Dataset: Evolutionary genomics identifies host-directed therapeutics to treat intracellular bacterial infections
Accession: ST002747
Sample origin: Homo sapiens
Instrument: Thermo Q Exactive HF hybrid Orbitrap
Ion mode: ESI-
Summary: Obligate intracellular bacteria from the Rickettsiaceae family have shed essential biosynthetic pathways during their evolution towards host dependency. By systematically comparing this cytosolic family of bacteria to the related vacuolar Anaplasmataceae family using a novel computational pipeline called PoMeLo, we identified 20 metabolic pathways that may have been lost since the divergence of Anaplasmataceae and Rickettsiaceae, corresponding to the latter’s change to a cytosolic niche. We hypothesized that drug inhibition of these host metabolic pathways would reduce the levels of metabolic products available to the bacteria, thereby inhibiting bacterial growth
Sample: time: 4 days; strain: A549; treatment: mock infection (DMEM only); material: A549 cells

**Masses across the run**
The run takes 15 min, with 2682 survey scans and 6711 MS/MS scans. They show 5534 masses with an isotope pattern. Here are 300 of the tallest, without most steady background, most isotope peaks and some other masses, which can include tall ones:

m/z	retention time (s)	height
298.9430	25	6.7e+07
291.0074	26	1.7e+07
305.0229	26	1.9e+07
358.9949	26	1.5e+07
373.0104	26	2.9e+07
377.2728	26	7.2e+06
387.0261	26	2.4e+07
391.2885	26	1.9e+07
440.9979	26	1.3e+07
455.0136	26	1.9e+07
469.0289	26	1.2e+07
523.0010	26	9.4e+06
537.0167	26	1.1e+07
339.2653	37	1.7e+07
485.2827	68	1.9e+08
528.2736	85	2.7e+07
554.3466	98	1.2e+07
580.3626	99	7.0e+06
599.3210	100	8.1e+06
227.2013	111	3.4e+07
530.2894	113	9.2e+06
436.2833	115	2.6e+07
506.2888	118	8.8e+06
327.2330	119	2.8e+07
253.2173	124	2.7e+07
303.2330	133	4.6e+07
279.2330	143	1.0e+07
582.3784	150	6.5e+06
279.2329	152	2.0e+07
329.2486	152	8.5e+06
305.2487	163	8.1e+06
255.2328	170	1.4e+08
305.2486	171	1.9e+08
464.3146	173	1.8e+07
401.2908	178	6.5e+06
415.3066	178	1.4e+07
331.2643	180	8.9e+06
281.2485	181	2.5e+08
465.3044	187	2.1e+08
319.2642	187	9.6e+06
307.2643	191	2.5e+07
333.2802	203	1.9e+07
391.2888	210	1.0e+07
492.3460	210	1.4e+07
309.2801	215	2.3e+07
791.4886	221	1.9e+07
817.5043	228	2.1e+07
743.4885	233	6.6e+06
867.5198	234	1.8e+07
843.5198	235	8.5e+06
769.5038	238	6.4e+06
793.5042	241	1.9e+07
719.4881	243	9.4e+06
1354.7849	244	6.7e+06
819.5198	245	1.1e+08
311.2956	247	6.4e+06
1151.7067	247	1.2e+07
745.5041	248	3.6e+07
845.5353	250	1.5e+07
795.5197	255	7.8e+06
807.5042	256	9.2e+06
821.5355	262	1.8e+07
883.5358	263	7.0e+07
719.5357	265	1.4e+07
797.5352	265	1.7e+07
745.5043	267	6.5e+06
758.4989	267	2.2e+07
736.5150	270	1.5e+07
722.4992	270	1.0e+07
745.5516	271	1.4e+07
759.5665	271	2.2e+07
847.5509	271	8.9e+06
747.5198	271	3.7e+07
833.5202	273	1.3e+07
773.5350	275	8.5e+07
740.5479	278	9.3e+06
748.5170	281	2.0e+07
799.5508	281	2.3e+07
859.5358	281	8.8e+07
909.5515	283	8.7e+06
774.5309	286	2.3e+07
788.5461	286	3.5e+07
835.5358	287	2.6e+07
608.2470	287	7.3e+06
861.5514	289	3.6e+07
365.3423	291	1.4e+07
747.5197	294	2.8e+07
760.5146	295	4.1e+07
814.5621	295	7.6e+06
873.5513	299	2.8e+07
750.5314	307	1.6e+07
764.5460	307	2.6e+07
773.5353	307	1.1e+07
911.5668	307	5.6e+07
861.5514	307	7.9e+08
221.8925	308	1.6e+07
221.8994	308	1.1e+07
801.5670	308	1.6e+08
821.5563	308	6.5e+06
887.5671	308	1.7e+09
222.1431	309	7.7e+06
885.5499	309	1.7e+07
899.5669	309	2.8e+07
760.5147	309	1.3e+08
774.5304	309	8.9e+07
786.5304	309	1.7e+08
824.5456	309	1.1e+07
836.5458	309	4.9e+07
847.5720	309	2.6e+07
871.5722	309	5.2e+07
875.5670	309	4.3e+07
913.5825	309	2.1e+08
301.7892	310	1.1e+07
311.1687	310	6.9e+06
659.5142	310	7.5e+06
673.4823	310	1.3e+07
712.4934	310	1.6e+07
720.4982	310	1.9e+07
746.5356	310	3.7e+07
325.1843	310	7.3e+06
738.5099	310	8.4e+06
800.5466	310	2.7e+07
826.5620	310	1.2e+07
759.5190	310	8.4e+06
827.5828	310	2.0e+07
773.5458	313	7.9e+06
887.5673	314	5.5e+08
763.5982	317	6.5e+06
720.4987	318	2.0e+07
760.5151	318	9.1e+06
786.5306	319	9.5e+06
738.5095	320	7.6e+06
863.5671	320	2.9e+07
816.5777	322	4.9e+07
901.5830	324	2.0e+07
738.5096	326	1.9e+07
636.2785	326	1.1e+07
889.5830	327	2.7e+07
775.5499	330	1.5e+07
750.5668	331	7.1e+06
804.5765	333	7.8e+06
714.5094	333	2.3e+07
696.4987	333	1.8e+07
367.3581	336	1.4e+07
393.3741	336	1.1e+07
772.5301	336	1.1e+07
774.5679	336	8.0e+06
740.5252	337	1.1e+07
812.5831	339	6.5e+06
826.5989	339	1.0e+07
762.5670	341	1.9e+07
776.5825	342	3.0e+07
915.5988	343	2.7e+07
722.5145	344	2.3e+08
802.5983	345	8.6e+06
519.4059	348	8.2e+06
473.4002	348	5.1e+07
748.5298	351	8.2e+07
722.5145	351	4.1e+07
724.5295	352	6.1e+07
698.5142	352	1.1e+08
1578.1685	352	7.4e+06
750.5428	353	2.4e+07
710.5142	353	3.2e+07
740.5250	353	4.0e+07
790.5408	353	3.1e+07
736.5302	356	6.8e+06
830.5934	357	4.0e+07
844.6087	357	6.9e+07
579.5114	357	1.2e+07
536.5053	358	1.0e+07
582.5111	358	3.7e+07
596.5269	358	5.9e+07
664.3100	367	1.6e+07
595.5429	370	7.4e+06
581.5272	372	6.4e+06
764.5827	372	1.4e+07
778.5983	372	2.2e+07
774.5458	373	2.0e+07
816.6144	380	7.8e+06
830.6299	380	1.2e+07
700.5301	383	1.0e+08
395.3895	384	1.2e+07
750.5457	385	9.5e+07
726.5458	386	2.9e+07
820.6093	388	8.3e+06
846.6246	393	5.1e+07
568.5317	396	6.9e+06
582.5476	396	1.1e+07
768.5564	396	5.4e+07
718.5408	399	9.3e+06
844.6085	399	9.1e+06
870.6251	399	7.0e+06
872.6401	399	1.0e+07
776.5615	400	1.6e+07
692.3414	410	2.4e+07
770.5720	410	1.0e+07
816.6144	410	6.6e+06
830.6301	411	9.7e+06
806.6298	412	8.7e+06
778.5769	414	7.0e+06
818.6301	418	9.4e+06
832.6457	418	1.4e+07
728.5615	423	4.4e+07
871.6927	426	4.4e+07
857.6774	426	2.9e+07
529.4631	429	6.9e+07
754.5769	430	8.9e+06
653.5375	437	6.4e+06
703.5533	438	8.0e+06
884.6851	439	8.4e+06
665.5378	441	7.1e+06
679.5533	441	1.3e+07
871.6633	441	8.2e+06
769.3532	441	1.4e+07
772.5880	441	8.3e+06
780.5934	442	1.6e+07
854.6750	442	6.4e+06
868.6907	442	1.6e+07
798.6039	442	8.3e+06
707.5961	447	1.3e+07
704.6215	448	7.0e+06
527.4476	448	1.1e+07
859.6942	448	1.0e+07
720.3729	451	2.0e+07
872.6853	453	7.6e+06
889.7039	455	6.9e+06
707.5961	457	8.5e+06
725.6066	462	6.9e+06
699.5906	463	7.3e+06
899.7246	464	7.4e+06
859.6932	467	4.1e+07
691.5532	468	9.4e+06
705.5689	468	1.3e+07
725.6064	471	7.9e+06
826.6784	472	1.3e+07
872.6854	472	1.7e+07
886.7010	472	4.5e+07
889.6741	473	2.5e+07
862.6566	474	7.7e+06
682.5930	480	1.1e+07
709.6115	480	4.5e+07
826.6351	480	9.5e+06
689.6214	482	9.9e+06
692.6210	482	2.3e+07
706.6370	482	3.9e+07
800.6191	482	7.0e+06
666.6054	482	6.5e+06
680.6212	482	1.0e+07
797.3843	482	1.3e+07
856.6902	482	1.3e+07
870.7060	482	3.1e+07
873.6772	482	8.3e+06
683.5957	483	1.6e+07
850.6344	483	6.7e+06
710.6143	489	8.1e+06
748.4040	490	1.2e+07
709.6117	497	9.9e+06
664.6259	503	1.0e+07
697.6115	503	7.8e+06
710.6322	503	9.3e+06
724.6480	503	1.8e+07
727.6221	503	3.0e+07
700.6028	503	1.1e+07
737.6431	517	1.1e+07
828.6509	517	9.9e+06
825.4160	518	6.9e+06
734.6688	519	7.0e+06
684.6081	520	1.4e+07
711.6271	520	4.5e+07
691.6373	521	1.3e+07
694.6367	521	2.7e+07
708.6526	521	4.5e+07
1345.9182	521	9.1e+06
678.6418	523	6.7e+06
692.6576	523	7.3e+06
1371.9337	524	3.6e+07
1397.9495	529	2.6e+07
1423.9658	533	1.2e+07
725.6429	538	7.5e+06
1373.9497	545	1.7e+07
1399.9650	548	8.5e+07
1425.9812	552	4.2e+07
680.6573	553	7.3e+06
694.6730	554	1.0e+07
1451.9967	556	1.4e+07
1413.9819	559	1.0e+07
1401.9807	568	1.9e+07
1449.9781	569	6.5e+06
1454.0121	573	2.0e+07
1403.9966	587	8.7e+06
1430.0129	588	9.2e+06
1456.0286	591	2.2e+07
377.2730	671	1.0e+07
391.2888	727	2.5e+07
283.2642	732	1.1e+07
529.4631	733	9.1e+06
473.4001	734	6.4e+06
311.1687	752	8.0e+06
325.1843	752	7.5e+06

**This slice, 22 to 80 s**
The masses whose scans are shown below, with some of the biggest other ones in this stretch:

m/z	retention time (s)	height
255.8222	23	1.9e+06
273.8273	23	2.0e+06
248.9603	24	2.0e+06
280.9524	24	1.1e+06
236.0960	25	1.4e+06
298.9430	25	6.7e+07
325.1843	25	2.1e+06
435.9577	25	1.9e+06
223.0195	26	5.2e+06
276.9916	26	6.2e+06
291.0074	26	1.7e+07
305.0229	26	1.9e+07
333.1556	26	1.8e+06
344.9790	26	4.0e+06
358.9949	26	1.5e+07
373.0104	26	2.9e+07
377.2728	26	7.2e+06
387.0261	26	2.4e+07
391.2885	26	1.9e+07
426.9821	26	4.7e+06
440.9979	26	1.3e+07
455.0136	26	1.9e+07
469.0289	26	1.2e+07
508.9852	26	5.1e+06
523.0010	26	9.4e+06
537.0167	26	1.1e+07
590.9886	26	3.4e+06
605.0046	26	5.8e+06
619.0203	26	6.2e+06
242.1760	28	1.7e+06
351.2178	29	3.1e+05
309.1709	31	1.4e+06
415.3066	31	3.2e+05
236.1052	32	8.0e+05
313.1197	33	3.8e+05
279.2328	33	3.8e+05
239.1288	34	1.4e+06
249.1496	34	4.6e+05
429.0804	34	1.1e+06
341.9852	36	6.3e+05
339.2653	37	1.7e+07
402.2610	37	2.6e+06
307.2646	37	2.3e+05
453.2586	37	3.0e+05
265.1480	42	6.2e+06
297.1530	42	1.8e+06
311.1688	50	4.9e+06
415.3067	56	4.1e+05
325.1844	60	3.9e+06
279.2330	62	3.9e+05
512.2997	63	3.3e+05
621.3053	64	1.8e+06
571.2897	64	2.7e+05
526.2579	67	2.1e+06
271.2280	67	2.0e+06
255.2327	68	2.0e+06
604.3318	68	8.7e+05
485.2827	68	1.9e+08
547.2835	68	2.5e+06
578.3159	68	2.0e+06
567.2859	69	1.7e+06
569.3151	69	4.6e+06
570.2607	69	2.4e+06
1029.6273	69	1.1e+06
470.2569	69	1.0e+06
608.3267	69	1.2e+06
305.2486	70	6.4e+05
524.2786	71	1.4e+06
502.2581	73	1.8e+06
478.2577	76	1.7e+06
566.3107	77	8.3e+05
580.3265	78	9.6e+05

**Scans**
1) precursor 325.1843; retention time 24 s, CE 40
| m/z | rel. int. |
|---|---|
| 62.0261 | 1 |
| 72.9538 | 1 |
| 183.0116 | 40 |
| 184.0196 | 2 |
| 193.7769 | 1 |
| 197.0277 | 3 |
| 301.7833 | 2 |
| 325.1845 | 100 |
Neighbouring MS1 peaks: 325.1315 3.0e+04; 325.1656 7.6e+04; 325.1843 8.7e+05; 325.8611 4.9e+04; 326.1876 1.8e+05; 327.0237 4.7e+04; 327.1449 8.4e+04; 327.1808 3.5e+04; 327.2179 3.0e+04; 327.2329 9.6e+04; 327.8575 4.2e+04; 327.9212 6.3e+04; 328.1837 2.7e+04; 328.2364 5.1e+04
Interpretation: [M-H]- of C18H30O3S; a weak lead is 4-dodecan-6-ylbenzenesulfonic acid, CCCCCCC(CCCCC)c1ccc(S(=O)(=O)O)cc1 or something close to it. Confidence 0.51.
Peak formulas, by exact mass: 183.0116 C8H7O3S-; 197.0277 C9H9O3S-; 325.1845 C18H29O3S- precursor

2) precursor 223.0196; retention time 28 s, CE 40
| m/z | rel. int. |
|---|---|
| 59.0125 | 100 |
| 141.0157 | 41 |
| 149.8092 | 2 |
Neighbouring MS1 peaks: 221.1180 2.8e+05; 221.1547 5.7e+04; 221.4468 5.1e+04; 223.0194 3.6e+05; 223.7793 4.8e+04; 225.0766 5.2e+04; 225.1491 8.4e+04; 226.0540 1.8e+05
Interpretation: Likely salt cluster ion: C6H9O6Na2-. This scan alone may not settle the call. Confidence 0.95.

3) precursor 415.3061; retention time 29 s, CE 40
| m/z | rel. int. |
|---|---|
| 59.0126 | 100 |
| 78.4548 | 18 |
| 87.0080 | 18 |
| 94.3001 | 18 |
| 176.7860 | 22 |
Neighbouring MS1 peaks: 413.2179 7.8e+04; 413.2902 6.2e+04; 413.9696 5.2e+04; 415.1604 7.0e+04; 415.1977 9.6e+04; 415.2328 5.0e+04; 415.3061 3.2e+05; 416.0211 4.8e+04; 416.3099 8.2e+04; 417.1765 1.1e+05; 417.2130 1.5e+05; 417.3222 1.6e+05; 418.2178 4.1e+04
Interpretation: Ion formula probably C23H43O6-. This scan alone may not settle the call.

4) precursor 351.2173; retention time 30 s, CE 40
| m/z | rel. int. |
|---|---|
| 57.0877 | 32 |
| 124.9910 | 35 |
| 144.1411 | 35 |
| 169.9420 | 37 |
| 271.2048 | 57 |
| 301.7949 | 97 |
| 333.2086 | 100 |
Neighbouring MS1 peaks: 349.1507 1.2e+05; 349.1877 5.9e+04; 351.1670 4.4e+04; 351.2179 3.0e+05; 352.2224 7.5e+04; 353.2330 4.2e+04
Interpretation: Composition C20H31O5-; not identified further. This scan alone may not settle the call. Some main peaks are unassigned, so the spectrum may be mixed.

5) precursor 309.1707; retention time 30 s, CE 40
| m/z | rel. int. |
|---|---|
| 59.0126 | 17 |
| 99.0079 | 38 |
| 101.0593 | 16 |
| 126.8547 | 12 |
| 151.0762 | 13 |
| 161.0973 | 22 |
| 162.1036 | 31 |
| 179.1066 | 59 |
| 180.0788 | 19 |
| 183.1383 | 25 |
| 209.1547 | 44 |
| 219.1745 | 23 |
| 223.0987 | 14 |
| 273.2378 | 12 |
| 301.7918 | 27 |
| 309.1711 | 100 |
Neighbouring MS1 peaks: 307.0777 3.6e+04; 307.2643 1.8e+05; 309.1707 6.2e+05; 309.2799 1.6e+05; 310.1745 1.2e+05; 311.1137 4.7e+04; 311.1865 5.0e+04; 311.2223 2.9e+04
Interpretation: Composition C17H25O5-; not identified further. This scan alone may not settle the call. Confidence 0.91.
Peak formulas, by exact mass: 99.0079 C4H3O3-; 151.0762 C9H11O2-; 161.0973 C11H13O-; 179.1066 C11H15O2-; 180.0788 C10H12O3-•; 183.1383 C11H19O2-; 209.1547 C13H21O2-; 219.1745 C15H23O- (C2H2O4 lost); 309.1711 C17H25O5- precursor

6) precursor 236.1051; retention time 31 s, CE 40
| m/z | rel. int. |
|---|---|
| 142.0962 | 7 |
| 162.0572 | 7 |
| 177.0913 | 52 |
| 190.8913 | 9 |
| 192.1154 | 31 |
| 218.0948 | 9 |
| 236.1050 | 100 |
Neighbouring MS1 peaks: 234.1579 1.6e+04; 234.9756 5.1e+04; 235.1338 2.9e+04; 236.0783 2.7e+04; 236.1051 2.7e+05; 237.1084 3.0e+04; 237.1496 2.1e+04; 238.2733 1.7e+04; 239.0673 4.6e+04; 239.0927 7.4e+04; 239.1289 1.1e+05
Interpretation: Losses from the precursor: H2O to 218.0948, CO2 to 192.1154. No confident formula. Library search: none.

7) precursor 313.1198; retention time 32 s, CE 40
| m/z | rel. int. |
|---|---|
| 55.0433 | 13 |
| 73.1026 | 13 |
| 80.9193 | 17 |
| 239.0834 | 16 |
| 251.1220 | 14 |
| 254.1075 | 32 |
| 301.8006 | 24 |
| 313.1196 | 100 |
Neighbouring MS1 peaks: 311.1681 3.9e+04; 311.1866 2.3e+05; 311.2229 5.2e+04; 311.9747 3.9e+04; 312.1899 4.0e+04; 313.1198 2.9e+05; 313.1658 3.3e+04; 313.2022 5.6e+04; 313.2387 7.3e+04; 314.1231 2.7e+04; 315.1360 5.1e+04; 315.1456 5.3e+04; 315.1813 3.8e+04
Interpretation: Ion formula probably C17H17N2O4-. This scan alone may not settle the call.

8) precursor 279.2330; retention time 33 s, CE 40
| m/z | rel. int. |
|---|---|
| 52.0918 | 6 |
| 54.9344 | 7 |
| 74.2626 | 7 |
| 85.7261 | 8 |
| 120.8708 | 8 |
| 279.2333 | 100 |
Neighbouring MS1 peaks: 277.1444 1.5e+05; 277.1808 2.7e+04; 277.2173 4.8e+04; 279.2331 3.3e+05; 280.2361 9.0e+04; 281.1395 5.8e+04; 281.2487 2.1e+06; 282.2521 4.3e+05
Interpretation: Ion formula probably C18H31O2-. This scan alone may not settle the call.

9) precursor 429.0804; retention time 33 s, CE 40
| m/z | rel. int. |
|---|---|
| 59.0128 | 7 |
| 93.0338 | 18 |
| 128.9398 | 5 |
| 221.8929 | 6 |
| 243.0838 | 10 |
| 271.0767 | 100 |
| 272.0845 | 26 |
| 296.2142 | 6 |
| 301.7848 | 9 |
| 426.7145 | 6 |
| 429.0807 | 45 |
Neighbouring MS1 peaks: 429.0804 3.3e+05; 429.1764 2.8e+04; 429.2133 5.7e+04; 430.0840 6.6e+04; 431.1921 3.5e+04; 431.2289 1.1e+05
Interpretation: [M-H]- of C25H18O5S; a weak lead is O=C1C=CC(=C(c2ccc(O)cc2)c2ccccc2S(=O)(=O)Oc2ccccc2)C=C1 or something close to it. Confidence 0.51.
Peak formulas, by exact mass: 59.0128 C2H3O2-; 93.0338 C6H5O-; 271.0767 C19H11O2-; 272.0845 C19H12O2-•; 429.0807 C25H17O5S- precursor
Structure candidates for C25H18O5S [M-H]-, most likely first: 0.42 O=C1C=CC(=C(c2ccc(O)cc2)c2ccccc2S(=O)(=O)Oc2ccccc2)C=C1; 0.03 O=S1(=O)OC(c2ccc(O)cc2)(c2ccc(O)cc2)c2cccc(-c3ccccc3)c21 (in silico); 0.03 O=S(=O)(O)c1ccc2c(c1)C(c1ccc(O)cc1)(c1ccc(O)cc1)c1ccccc1-2 (in silico); 0.52 something else

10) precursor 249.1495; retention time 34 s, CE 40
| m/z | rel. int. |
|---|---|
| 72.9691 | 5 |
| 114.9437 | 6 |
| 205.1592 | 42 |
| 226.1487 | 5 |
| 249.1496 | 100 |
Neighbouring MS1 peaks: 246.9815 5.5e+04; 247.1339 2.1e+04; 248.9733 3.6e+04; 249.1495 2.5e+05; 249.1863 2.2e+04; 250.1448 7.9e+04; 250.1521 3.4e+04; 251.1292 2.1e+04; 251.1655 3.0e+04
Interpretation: Composition C15H21O3-; not identified further. This scan alone may not settle the call. Confidence 0.96.
Peak formulas, by exact mass: 205.1592 C14H21O- (CO2 lost); 249.1496 C15H21O3- precursor

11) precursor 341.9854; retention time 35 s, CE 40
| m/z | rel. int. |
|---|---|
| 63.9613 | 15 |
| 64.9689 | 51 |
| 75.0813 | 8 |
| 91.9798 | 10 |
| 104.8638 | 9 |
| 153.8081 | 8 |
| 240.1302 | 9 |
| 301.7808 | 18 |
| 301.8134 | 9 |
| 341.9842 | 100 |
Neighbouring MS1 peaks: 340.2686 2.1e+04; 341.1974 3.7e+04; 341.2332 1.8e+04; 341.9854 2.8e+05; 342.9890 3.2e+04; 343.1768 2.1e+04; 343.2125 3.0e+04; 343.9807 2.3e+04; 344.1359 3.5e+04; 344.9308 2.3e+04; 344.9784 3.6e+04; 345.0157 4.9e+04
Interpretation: Reads as inorganic or metal-containing ion. Confidence 0.80.

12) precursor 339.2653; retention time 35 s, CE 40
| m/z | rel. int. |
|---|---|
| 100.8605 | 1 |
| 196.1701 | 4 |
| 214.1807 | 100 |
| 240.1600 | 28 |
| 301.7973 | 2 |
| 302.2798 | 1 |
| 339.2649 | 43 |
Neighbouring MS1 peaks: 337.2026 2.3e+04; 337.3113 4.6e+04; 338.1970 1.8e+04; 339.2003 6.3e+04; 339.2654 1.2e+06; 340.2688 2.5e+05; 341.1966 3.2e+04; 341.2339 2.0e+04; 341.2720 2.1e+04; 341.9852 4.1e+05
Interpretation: [M-H]- of C19H36N2O3; probably CUDA (internal standard), O=C(O)CCCCCCCCCCCNC(=O)NC1CCCCC1 or a near isomer. Confidence 0.75.
Peak formulas, by exact mass: 214.1807 C12H24NO2-; 240.1600 C13H22NO3- (C6H13N lost); 339.2649 C19H35N2O3- precursor

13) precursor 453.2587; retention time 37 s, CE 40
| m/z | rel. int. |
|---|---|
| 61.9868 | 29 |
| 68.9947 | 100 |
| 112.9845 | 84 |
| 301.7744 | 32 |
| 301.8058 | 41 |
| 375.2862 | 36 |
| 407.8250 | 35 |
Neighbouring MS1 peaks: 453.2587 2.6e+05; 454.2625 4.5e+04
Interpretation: Appears at about the same time as scan 12, and the two masses fit one molecule, C19H36N2O3, as [M-H]- there and [M+CF3COO]- here. The ion is then C21H36F3N2O5-.

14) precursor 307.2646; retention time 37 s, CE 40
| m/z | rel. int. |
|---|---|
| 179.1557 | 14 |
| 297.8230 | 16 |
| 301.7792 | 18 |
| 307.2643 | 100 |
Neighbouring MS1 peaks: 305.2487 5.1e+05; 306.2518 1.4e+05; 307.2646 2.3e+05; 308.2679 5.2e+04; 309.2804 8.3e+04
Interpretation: Ion formula probably C20H35O2-.

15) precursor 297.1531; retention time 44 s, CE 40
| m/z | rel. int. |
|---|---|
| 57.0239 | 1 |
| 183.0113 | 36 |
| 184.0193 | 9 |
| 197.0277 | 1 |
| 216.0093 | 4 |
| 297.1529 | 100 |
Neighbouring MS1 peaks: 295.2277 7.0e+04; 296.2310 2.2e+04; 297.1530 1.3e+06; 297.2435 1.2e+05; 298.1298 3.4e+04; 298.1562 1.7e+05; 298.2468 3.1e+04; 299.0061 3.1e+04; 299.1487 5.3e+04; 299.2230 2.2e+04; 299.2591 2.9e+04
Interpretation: Reads as metal adduct ion. Confidence 0.59.

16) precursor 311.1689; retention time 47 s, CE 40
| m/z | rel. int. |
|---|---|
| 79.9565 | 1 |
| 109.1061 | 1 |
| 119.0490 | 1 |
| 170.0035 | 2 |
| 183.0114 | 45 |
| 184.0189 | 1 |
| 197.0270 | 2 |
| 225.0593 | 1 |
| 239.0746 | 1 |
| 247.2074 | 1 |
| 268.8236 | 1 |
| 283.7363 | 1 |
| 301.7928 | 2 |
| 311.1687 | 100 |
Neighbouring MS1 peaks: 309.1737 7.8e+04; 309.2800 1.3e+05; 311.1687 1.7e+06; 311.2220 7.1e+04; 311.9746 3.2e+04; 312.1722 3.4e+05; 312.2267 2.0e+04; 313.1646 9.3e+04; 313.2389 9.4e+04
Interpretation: Likely formula C17H28O3S ([M-H]-, ion C17H27O3S-). Confidence 0.98.
Peak formulas, by exact mass: 183.0114 C8H7O3S-; 197.0270 C9H9O3S-; 311.1687 C17H27O3S- precursor
Structure candidates for C17H28O3S [M-H]-, most likely first: 0.13 4-undecan-3-ylbenzenesulfonic acid, CCCCCCCCC(CC)c1ccc(S(=O)(=O)O)cc1; 0.11 4-undecan-6-ylbenzenesulfonic acid, CCCCCC(CCCCC)c1ccc(S(=O)(=O)O)cc1; 0.07 C11-LAS, CCCCCCC(CCCC)c1ccc(S(=O)(=O)O)cc1; 0.07 4-undecan-2-ylbenzenesulfonic acid, CCCCCCCCCC(C)c1ccc(S(=O)(=O)O)cc1; 0.62 something else

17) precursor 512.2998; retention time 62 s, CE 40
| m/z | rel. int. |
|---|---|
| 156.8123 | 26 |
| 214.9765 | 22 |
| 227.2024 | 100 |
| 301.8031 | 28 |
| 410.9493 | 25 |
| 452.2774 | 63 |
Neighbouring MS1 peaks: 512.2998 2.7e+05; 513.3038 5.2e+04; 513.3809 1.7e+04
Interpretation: Fragments are those of a lysophosphatidylcholine. Mass fits LPC 14:0, C22H46NO7P, as [M+HCOO]-.
Peak formulas, by exact mass: 227.2024 C14H27O2-; 452.2774 C21H43NO7P- (C2H4O2 lost)

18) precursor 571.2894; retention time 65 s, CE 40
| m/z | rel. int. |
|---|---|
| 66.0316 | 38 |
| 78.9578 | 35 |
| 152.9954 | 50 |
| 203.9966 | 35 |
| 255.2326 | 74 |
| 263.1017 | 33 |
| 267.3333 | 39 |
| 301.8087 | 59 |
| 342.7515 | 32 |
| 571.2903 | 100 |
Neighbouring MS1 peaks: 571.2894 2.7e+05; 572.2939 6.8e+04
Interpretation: A weak lead: LPI 16:0, C25H49O12P, [M-H]-.

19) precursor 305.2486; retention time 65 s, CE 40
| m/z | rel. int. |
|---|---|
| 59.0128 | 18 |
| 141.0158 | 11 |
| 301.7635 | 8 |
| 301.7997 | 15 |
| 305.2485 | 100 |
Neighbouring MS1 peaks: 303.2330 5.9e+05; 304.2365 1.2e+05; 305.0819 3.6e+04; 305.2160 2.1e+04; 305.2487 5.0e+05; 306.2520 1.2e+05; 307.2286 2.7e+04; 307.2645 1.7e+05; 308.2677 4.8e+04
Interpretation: Ion formula probably C20H33O2-. This scan alone may not settle the call.

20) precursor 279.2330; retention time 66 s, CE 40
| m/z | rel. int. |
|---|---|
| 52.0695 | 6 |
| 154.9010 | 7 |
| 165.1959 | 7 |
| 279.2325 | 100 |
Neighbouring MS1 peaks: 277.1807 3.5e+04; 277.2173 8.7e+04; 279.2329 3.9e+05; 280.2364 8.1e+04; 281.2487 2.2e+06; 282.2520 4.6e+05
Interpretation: Ion formula probably C18H31O2-. This scan alone may not settle the call.

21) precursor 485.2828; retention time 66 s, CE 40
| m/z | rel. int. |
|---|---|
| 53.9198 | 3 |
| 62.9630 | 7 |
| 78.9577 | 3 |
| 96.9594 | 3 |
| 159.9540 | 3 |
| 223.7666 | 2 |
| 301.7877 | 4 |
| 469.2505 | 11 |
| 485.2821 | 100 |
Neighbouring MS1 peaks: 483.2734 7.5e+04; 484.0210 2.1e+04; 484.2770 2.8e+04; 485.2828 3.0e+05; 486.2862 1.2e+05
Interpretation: Ion formula probably C29H42O4P-. This scan alone may not settle the call.

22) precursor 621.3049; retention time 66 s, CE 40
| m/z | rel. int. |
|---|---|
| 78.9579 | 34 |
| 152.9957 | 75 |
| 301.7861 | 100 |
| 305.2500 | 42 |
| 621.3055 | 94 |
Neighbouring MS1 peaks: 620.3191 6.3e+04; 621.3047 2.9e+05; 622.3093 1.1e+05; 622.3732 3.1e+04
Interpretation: Composition C29H50O12P-; not identified further. This scan alone may not settle the call.

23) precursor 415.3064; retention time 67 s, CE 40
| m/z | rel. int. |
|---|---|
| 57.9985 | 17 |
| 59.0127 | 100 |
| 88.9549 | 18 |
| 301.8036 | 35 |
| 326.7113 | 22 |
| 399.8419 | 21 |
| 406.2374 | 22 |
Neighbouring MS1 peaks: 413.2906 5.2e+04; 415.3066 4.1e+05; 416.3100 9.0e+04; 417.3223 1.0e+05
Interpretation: Ion formula probably C23H43O6-. This scan alone may not settle the call. Some main peaks are unassigned, so the spectrum may be mixed.

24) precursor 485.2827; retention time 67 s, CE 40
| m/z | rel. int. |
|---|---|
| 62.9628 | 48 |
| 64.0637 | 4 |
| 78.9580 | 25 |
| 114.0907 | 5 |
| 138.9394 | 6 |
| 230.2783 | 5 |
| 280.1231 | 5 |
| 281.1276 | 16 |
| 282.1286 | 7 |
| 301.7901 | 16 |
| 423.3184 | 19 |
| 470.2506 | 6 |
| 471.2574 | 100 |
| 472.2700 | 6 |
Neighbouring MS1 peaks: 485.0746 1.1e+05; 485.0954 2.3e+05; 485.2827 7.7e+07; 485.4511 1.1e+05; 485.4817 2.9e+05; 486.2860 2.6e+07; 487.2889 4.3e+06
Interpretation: Ion formula probably C29H42O4P-. This scan alone may not settle the call. Some main peaks are unassigned, so the spectrum may be mixed.

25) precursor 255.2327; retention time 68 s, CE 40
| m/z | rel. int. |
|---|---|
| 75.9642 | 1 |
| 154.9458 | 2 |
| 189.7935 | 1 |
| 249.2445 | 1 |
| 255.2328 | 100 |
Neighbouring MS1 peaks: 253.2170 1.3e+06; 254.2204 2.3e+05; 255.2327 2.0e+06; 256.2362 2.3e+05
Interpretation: Ion formula probably C16H31O2-. This scan alone may not settle the call.

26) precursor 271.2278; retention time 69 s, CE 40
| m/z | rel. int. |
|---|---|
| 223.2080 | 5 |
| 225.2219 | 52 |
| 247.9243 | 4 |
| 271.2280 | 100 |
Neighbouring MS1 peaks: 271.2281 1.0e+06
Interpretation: Composition C16H31O3-; not identified further. Confidence 0.92. Likely class: Fatty Acyls.
Peak formulas, by exact mass: 225.2219 C15H29O- (CH2O2 lost); 271.2280 C16H31O3- precursor

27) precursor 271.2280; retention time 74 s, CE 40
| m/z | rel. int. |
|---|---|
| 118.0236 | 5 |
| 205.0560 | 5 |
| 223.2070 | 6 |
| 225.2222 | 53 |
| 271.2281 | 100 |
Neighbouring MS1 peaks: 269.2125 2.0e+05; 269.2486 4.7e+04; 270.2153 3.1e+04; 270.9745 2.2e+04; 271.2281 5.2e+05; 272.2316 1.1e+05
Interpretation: Composition C16H31O3-; not identified further. Confidence 1.00. Likely class: Fatty Acyls.
Peak formulas, by exact mass: 223.2070 C15H27O- (CH4O2 lost); 225.2222 C15H29O- (CH2O2 lost); 271.2281 C16H31O3- precursor

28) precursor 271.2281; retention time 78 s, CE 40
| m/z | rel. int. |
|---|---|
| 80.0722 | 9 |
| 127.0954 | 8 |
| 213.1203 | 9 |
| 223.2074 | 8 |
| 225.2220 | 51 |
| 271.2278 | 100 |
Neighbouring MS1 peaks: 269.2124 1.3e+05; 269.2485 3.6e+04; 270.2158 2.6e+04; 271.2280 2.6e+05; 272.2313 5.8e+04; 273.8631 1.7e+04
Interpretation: Composition C16H31O3-; not identified further. Confidence 1.00.
Peak formulas, by exact mass: 223.2074 C15H27O- (CH4O2 lost); 225.2220 C15H29O- (CH2O2 lost); 271.2278 C16H31O3- precursor

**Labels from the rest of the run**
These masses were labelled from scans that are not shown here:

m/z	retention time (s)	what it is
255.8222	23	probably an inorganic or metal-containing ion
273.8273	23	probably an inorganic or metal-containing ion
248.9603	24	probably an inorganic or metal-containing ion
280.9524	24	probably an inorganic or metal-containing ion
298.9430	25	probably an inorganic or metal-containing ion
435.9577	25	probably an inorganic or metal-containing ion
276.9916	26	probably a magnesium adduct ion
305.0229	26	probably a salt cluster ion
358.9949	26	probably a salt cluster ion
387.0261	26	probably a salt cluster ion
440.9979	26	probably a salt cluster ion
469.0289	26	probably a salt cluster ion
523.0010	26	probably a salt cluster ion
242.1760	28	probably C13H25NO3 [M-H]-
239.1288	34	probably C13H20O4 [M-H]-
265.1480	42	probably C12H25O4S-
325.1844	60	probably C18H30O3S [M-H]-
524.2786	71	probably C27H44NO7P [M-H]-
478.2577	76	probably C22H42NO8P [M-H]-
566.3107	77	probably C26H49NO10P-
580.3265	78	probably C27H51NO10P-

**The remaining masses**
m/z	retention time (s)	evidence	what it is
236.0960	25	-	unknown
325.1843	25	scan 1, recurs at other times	tentatively 4-dodecan-6-ylbenzenesulfonic acid or an isomer, C18H30O3S [M-H]-, usually a lab contaminant (perhaps background, or a peak's tail)
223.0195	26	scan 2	probably a salt cluster ion
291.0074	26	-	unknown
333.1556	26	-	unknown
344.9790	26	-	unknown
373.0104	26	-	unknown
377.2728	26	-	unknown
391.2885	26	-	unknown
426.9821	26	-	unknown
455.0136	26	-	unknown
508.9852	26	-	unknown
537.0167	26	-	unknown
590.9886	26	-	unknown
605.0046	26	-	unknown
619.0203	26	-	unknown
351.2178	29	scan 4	probably C20H31O5- (the spectrum may be mixed)
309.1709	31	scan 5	probably C17H25O5-
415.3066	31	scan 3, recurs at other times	tentatively C23H43O6- (perhaps background, or a peak's tail)
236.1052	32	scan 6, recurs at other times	unknown (perhaps background, or a peak's tail)
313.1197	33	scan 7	tentatively C17H17N2O4-
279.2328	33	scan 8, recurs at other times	tentatively C18H31O2- (perhaps background, or a peak's tail)
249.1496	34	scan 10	probably C15H21O3-
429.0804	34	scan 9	tentatively O=C1C=CC(=C(c2ccc(O)cc2)c2ccccc2S(=O)(=O)Oc2ccccc2)C=C1 or an isomer, C25H18O5S [M-H]-, usually a lab contaminant
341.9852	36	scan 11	probably an inorganic or metal-containing ion
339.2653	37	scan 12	likely CUDA (internal standard) or an isomer, C19H36N2O3 [M-H]-, often an added standard
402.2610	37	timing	probably [M+NO3]- of the molecule that gives 339.2653 (likely CUDA (internal standard) or an isomer), often an added standard
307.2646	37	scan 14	tentatively C20H35O2-
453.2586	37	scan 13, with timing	probably [M+CF3COO]- of the molecule that gives 339.2653 (likely CUDA (internal standard) or an isomer), often an added standard
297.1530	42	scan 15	probably a metal adduct ion
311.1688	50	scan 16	probably C17H28O3S [M-H]-
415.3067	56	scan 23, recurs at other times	tentatively C23H43O6- (the spectrum may be mixed) (perhaps background, or a peak's tail)
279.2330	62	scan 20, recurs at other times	tentatively C18H31O2- (perhaps background, or a peak's tail)
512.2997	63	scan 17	LPC 14:0, C22H46NO7P [M+HCOO]-
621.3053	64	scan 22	probably C29H50O12P-
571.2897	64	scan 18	tentatively LPI 16:0, C25H49O12P [M-H]-
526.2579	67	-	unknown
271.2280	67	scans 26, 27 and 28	C16H31O3-
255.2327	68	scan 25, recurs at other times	tentatively C16H31O2- (perhaps background, or a peak's tail)
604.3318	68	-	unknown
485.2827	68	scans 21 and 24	tentatively C29H42O4P-
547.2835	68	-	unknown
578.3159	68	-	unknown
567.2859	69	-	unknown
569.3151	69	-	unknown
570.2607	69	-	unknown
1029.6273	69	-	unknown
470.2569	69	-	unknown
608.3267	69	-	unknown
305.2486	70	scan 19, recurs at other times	tentatively C20H33O2- (perhaps background, or a peak's tail)
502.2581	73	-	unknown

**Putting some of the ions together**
- At 37 s, 3 masses probably come from one molecule, likely CUDA (internal standard) or an isomer (C19H36N2O3), often an added standard: 339.2653 [M-H]-, 402.2610 [M+NO3]- and 453.2586 [M+CF3COO]-.